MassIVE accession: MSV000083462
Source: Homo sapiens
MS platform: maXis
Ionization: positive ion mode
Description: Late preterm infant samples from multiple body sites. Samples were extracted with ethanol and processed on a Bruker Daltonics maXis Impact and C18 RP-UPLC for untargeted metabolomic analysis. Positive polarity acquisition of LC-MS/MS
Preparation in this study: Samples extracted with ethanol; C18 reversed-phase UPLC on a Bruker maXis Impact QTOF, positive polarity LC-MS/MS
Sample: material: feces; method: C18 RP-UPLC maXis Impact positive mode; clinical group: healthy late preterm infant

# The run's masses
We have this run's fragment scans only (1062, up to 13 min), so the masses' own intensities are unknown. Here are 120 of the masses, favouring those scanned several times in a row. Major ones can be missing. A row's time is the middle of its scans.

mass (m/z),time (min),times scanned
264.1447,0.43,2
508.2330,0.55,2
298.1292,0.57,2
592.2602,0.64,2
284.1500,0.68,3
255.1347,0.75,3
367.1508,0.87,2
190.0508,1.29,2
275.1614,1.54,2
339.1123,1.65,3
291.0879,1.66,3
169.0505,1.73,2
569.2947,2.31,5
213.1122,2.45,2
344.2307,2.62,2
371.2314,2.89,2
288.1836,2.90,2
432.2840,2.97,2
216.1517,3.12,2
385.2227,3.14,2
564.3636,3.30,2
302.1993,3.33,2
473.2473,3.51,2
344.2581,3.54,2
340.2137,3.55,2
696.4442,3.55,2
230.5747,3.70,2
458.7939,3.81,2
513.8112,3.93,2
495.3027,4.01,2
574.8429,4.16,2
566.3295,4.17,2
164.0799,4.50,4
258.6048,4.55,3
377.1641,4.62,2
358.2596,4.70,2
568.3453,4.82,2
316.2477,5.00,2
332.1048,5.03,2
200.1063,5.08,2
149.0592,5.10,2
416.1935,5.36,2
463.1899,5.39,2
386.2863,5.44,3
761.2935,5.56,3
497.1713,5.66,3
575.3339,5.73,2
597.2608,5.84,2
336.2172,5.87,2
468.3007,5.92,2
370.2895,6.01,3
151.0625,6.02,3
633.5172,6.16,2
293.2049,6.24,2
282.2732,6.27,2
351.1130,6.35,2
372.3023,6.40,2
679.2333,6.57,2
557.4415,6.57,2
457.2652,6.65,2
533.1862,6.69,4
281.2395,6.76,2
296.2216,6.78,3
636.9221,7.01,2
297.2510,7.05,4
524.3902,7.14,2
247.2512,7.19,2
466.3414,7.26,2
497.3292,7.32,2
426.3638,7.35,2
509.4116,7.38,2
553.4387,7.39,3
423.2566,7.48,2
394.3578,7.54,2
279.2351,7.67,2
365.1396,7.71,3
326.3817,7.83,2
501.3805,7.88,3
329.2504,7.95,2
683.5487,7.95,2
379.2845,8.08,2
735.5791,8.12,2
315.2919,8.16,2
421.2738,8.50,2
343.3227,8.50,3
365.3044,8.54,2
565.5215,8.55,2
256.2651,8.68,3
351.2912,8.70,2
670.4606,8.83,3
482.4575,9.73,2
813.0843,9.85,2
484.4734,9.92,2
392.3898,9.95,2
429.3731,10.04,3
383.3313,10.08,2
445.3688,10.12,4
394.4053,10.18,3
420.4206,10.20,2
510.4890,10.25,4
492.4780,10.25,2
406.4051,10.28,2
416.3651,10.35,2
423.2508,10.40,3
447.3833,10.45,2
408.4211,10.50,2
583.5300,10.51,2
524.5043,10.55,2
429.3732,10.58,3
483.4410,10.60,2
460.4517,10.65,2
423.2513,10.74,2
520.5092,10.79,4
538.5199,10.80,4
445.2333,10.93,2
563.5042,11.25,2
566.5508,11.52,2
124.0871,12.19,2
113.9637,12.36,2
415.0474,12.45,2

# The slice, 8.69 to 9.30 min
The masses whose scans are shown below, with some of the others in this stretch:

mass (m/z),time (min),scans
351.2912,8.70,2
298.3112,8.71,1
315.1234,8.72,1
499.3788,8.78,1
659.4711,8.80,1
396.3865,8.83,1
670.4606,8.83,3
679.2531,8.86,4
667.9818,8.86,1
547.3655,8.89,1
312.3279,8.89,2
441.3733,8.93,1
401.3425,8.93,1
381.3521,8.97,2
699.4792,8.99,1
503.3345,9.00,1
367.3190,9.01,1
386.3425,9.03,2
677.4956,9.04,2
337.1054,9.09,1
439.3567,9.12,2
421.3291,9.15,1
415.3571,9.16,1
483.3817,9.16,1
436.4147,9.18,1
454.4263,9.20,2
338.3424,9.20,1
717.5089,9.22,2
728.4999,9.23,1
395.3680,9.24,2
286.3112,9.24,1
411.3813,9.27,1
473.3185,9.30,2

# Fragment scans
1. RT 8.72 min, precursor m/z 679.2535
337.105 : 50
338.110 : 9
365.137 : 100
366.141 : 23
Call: Ranked ion formulas (unconfirmed): C40H39O10+, score 0.12.

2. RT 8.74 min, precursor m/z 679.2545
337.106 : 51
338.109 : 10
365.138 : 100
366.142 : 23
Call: Ranked ion formulas (unconfirmed): C40H39O10+, score 0.14.

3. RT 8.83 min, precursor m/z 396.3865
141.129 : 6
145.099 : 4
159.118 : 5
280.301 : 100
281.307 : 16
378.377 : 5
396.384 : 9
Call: Ion formula C25H50NO2+; adduct and structure open. Estimated probability 0.99.
Peak formulas, by exact mass: 396.384 precursor; 378.377 C25H48NO+ loss of H2O; 280.301 C19H38N+; 159.118 C12H15+; 141.129 C9H17O+

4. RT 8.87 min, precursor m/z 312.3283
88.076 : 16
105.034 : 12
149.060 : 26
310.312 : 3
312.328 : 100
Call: Ion formula C20H42NO+; adduct and structure open. This scan alone may not settle the call.

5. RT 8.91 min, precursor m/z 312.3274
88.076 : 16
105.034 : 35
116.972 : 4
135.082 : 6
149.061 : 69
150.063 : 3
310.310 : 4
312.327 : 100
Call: Ion formula C20H42NO+; adduct and structure open. This scan alone may not settle the call.

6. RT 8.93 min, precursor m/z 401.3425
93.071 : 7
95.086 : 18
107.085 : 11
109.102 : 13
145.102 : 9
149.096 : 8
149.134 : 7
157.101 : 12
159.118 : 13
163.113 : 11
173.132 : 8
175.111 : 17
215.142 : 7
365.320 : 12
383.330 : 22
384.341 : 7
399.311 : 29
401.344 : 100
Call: C27H45O2+; most likely C27H44O2 as [M+H]+. No structure assigned. This scan alone may not settle the call. Estimated probability 0.79.
Chance of each structure for C27H44O2 [M+H]+: 7-Oxocholesterol, CC(C)CCCC(C)C1CCC2C3C(=O)C=C4CC(O)CCC4(C)C3CCC12C, p=0.38; CC(C)CCCC(C)C1CCC2C3C(=O)C=C4CCCC(O)C4(C)C3CCC12C, p=0.07; alfacalcidol, C=C1C(=CC=C2CCCC3(C)C2CCC3C(C)CCCC(C)C)CC(O)CC1O, p=0.07; CCCCCCCCC1CCC2C3C(=O)C=C4CC(O)CCC4(C)C3CCC12C, p=0.06; other, p=0.42
Peak formulas, by exact mass: 401.344 precursor; 383.330 C27H43O+ loss of H2O; 365.320 C27H41+ loss of 2 H2O; 215.142 C15H19O+; 175.111 C12H15O+; 173.132 C13H17+; 163.113 C11H15O+; 159.118 C12H15+; 157.101 C12H13+; 149.134 C11H17+; 149.096 C10H13O+; 145.102 C11H13+; 109.102 C8H13+; 107.085 C8H11+; 95.086 C7H11+; 93.071 C7H9+

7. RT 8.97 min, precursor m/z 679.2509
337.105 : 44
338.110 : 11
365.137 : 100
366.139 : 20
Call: Ranked ion formulas (unconfirmed): C29H43O18+, score 0.20.

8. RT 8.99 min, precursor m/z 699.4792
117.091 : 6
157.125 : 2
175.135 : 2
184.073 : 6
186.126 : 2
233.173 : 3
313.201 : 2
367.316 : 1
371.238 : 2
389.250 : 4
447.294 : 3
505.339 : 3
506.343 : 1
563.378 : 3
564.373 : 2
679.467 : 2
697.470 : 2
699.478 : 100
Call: Mass differences fit HF to 679.467.

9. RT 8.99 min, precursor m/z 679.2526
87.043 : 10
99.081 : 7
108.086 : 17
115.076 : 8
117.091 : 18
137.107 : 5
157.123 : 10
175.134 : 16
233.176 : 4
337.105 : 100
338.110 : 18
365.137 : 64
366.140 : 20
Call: Fragments with one fitting formula: 87.043 C4H7O2+. Ranked ion formulas (unconfirmed): C40H39O10+, score 0.10.

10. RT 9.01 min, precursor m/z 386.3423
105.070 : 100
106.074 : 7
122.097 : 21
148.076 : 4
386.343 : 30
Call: Tentatively the lipid FA 18:1 amide of phenethylamine (C26H43NO, [M+H]+). Estimated probability 0.53.
Peak formulas, by exact mass: 386.343 precursor; 148.076 C9H10NO+; 122.097 C8H12N+; 105.070 C8H9+

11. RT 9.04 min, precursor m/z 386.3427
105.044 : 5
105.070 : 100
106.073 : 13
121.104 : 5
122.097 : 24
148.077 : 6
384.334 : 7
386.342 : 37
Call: Tentatively the lipid FA 18:1 amide of phenethylamine (C26H43NO, [M+H]+). Estimated probability 0.64.
Peak formulas, by exact mass: 386.342 precursor; 148.077 C9H10NO+; 122.097 C8H12N+; 105.070 C8H9+

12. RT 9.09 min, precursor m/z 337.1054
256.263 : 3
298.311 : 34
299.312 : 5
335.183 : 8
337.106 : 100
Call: Ion formula probably C18H18NaO5+. This scan alone may not settle the call.

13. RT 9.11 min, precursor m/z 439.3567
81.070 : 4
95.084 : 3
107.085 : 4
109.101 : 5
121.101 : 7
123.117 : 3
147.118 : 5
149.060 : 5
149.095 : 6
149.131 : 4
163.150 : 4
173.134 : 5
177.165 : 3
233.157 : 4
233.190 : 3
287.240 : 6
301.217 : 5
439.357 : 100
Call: Ion formula probably C30H47O2+. Estimated probability 0.71.
Peak formulas, by exact mass: 439.357 precursor; 301.217 C20H29O2+; 287.240 C20H31O+; 233.190 C16H25O+; 233.157 C15H21O2+; 177.165 C13H21+; 173.134 C13H17+; 163.150 C12H19+; 149.095 C10H13O+; 149.060 C9H9O2+; 147.118 C11H15+; 123.117 C9H15+; 121.101 C9H13+; 109.101 C8H13+; 107.085 C8H11+; 95.084 C7H11+; 81.070 C6H9+

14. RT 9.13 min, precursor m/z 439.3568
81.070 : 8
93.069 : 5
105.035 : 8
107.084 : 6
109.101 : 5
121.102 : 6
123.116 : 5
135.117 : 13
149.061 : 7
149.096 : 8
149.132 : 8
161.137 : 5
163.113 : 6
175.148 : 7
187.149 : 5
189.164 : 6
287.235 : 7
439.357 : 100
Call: Ion formula probably C30H47O2+. Estimated probability 0.85.
Peak formulas, by exact mass: 439.357 precursor; 287.235 C20H31O+; 189.164 C14H21+; 187.149 C14H19+; 175.148 C13H19+; 163.113 C11H15O+; 149.132 C11H17+; 149.096 C10H13O+; 149.061 C9H9O2+; 135.117 C10H15+; 123.116 C9H15+; 121.102 C9H13+; 109.101 C8H13+; 107.084 C8H11+; 105.035 C7H5O+; 93.069 C7H9+; 81.070 C6H9+

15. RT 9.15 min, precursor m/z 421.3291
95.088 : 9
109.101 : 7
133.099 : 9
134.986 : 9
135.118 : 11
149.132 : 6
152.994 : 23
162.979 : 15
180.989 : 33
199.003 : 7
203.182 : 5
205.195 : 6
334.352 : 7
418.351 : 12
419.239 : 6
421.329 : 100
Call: Ion formula C24H46NaO4+; adduct and structure open. Another ion of the same compound would help confirm this.

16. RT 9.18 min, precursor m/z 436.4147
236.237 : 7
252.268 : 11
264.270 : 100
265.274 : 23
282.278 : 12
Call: Lipid: Cer 28:1;O2 (C28H55NO3, [M+H-H2O]+). Only the total of carbons and double bonds is known.
Peak formulas, by exact mass: 282.278 C18H36NO+; 264.270 C18H34N+; 252.268 C17H34N+; 236.237 C16H30N+

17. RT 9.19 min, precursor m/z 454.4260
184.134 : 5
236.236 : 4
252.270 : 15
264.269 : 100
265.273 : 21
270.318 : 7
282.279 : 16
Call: Elutes with scan 16, and together they fit one molecule, C28H55NO3, as [M+H-H2O]+ there and [M+H]+ here. Level 3: Cer 28:1;O2 | C28H55NO3 | [M+H]+.
Peak formulas, by exact mass: 282.279 C18H36NO+; 270.318 C18H40N+; 264.269 C18H34N+; 252.270 C17H34N+; 236.236 C16H30N+; 184.134 C10H18NO2+

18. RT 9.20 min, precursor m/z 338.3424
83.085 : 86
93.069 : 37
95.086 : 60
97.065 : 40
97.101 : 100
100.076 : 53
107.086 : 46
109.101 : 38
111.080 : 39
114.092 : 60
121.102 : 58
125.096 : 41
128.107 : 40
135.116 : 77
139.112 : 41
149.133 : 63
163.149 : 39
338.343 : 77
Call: C22H44NO+; most likely C22H43NO as [M+H]+. No structure assigned. Estimated probability 0.97.
Peak formulas, by exact mass: 338.343 precursor; 163.149 C12H19+; 149.133 C11H17+; 139.112 C9H15O+; 135.116 C10H15+; 128.107 C7H14NO+; 125.096 C8H13O+; 121.102 C9H13+; 114.092 C6H12NO+; 111.080 C7H11O+; 109.101 C8H13+; 107.086 C8H11+; 100.076 C5H10NO+; 97.101 C7H13+; 97.065 C6H9O+; 95.086 C7H11+; 93.069 C7H9+; 83.085 C6H11+

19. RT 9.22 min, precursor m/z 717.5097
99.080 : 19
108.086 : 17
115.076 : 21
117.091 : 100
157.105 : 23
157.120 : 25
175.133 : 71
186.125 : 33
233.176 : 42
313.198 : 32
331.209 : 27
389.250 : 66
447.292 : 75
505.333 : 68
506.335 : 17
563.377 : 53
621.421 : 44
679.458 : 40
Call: Unassigned.

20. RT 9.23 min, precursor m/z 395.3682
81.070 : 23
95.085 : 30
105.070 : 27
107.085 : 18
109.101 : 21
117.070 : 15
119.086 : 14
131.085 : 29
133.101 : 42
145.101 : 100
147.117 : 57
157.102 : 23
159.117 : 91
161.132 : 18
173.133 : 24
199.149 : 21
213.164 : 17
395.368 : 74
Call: Ion formula probably C29H47+. Estimated probability 0.88.
Chance of each structure: Ikshusterol, CCC(CCC(C)C1CCC2C3C(O)C=C4CC(O)CCC4(C)C3CCC12C)C(C)C as [M+H-2H2O]+, p=0.19; Stigmast-4-ene-3,6-diol, CCC(CCC(C)C1CCC2C3CC(O)C4=CC(O)CCC4(C)C3CCC12C)C(C)C as [M+H-2H2O]+, p=0.04; CCC(CCC(C)C1CCC2C3C=CC4=CC=CCC4(C)C3CCC12C)C(C)C as [M+H]+, p=0.04; other, p=0.73
Peak formulas, by exact mass: 395.368 precursor; 213.164 C16H21+; 199.149 C15H19+; 173.133 C13H17+; 161.132 C12H17+; 159.117 C12H15+; 157.102 C12H13+; 147.117 C11H15+; 145.101 C11H13+; 133.101 C10H13+; 131.085 C10H11+; 119.086 C9H11+; 117.070 C9H9+; 109.101 C8H13+; 107.085 C8H11+; 105.070 C8H9+; 95.085 C7H11+; 81.070 C6H9+

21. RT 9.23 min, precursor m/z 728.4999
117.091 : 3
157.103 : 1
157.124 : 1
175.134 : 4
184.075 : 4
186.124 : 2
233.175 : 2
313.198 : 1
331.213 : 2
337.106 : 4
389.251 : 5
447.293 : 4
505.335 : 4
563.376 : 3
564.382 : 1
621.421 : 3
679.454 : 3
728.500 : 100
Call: Ranked ion formulas (unconfirmed): C39H70NO11+, score 0.19.

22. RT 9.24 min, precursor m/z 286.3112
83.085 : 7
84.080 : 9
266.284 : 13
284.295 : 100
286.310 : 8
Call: Ion formula probably C18H40NO+.

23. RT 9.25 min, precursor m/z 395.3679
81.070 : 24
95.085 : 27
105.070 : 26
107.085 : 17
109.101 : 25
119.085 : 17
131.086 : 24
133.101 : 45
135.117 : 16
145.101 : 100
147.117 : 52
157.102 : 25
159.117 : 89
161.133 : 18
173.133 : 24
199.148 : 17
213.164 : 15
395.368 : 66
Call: Ion formula probably C29H47+. Estimated probability 0.88. Class: Steroids and steroid derivatives.
Chance of each structure: Ikshusterol, CCC(CCC(C)C1CCC2C3C(O)C=C4CC(O)CCC4(C)C3CCC12C)C(C)C as [M+H-2H2O]+, p=0.19; Stigmast-4-ene-3,6-diol, CCC(CCC(C)C1CCC2C3CC(O)C4=CC(O)CCC4(C)C3CCC12C)C(C)C as [M+H-2H2O]+, p=0.04; CCC(CCC(C)C1CCC2C3C=CC4=CC=CCC4(C)C3CCC12C)C(C)C as [M+H]+, p=0.04; other, p=0.73
Peak formulas, by exact mass: 395.368 precursor; 213.164 C16H21+; 199.148 C15H19+; 173.133 C13H17+; 161.133 C12H17+; 159.117 C12H15+; 157.102 C12H13+; 147.117 C11H15+; 145.101 C11H13+; 135.117 C10H15+; 133.101 C10H13+; 131.086 C10H11+; 119.085 C9H11+; 109.101 C8H13+; 107.085 C8H11+; 105.070 C8H9+; 95.085 C7H11+; 81.070 C6H9+

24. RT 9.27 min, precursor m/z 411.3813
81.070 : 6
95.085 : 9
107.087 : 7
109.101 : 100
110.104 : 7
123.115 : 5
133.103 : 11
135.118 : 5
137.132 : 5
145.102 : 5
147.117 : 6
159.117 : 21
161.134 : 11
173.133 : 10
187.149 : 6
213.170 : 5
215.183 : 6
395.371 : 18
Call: C26H51O3+; most likely C26H50O3 as [M+H]+. No structure assigned. This scan alone may not settle the call. Estimated probability 0.85.
Peak formulas, by exact mass: 187.149 C14H19+; 173.133 C13H17+; 161.134 C12H17+; 159.117 C12H15+; 147.117 C11H15+; 145.102 C11H13+; 137.132 C10H17+; 135.118 C10H15+; 133.103 C10H13+; 109.101 C8H13+; 107.087 C8H11+; 95.085 C7H11+; 81.070 C6H9+

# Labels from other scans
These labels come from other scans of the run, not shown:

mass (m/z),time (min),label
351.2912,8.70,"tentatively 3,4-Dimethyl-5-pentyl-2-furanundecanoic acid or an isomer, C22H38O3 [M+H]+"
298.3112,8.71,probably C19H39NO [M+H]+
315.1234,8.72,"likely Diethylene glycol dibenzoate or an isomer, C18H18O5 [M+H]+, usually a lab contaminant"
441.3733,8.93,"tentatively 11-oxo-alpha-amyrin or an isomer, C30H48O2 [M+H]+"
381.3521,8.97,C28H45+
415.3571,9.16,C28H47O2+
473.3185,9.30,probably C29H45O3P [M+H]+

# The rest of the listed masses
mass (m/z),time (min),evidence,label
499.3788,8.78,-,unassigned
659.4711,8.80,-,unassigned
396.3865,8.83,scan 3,C25H50NO2+
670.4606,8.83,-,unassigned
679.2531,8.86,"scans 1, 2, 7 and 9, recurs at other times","unassigned (perhaps background, or a peak's tail)"
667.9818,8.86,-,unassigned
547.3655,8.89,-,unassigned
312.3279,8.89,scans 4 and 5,probably C20H42NO+
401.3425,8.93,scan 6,probably C27H44O2 [M+H]+
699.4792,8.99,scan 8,unassigned
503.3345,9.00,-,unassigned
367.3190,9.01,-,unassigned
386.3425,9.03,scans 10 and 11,"tentatively FA 18:1 amide of phenethylamine, C26H43NO [M+H]+"
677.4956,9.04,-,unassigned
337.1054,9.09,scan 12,tentatively C18H18NaO5+
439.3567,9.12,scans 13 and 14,tentatively C30H47O2+
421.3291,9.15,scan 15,probably C24H46NaO4+
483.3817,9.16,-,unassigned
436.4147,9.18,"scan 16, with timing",probably [M+H-H2O]+ of the molecule that gives 454.4263 (Cer 28:1;O2)
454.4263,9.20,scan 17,"Cer 28:1;O2, C28H55NO3 [M+H]+"
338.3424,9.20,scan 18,probably C22H43NO [M+H]+
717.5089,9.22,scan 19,unassigned
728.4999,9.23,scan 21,unassigned
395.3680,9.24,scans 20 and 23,tentatively C29H47+
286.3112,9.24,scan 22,tentatively C18H40NO+
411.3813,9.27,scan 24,probably C26H50O3 [M+H]+

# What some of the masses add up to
- At 9.20 min, 2 masses probably come from one molecule, Cer 28:1;O2 (C28H55NO3): 454.4263 [M+H]+ and 436.4147 [M+H-H2O]+.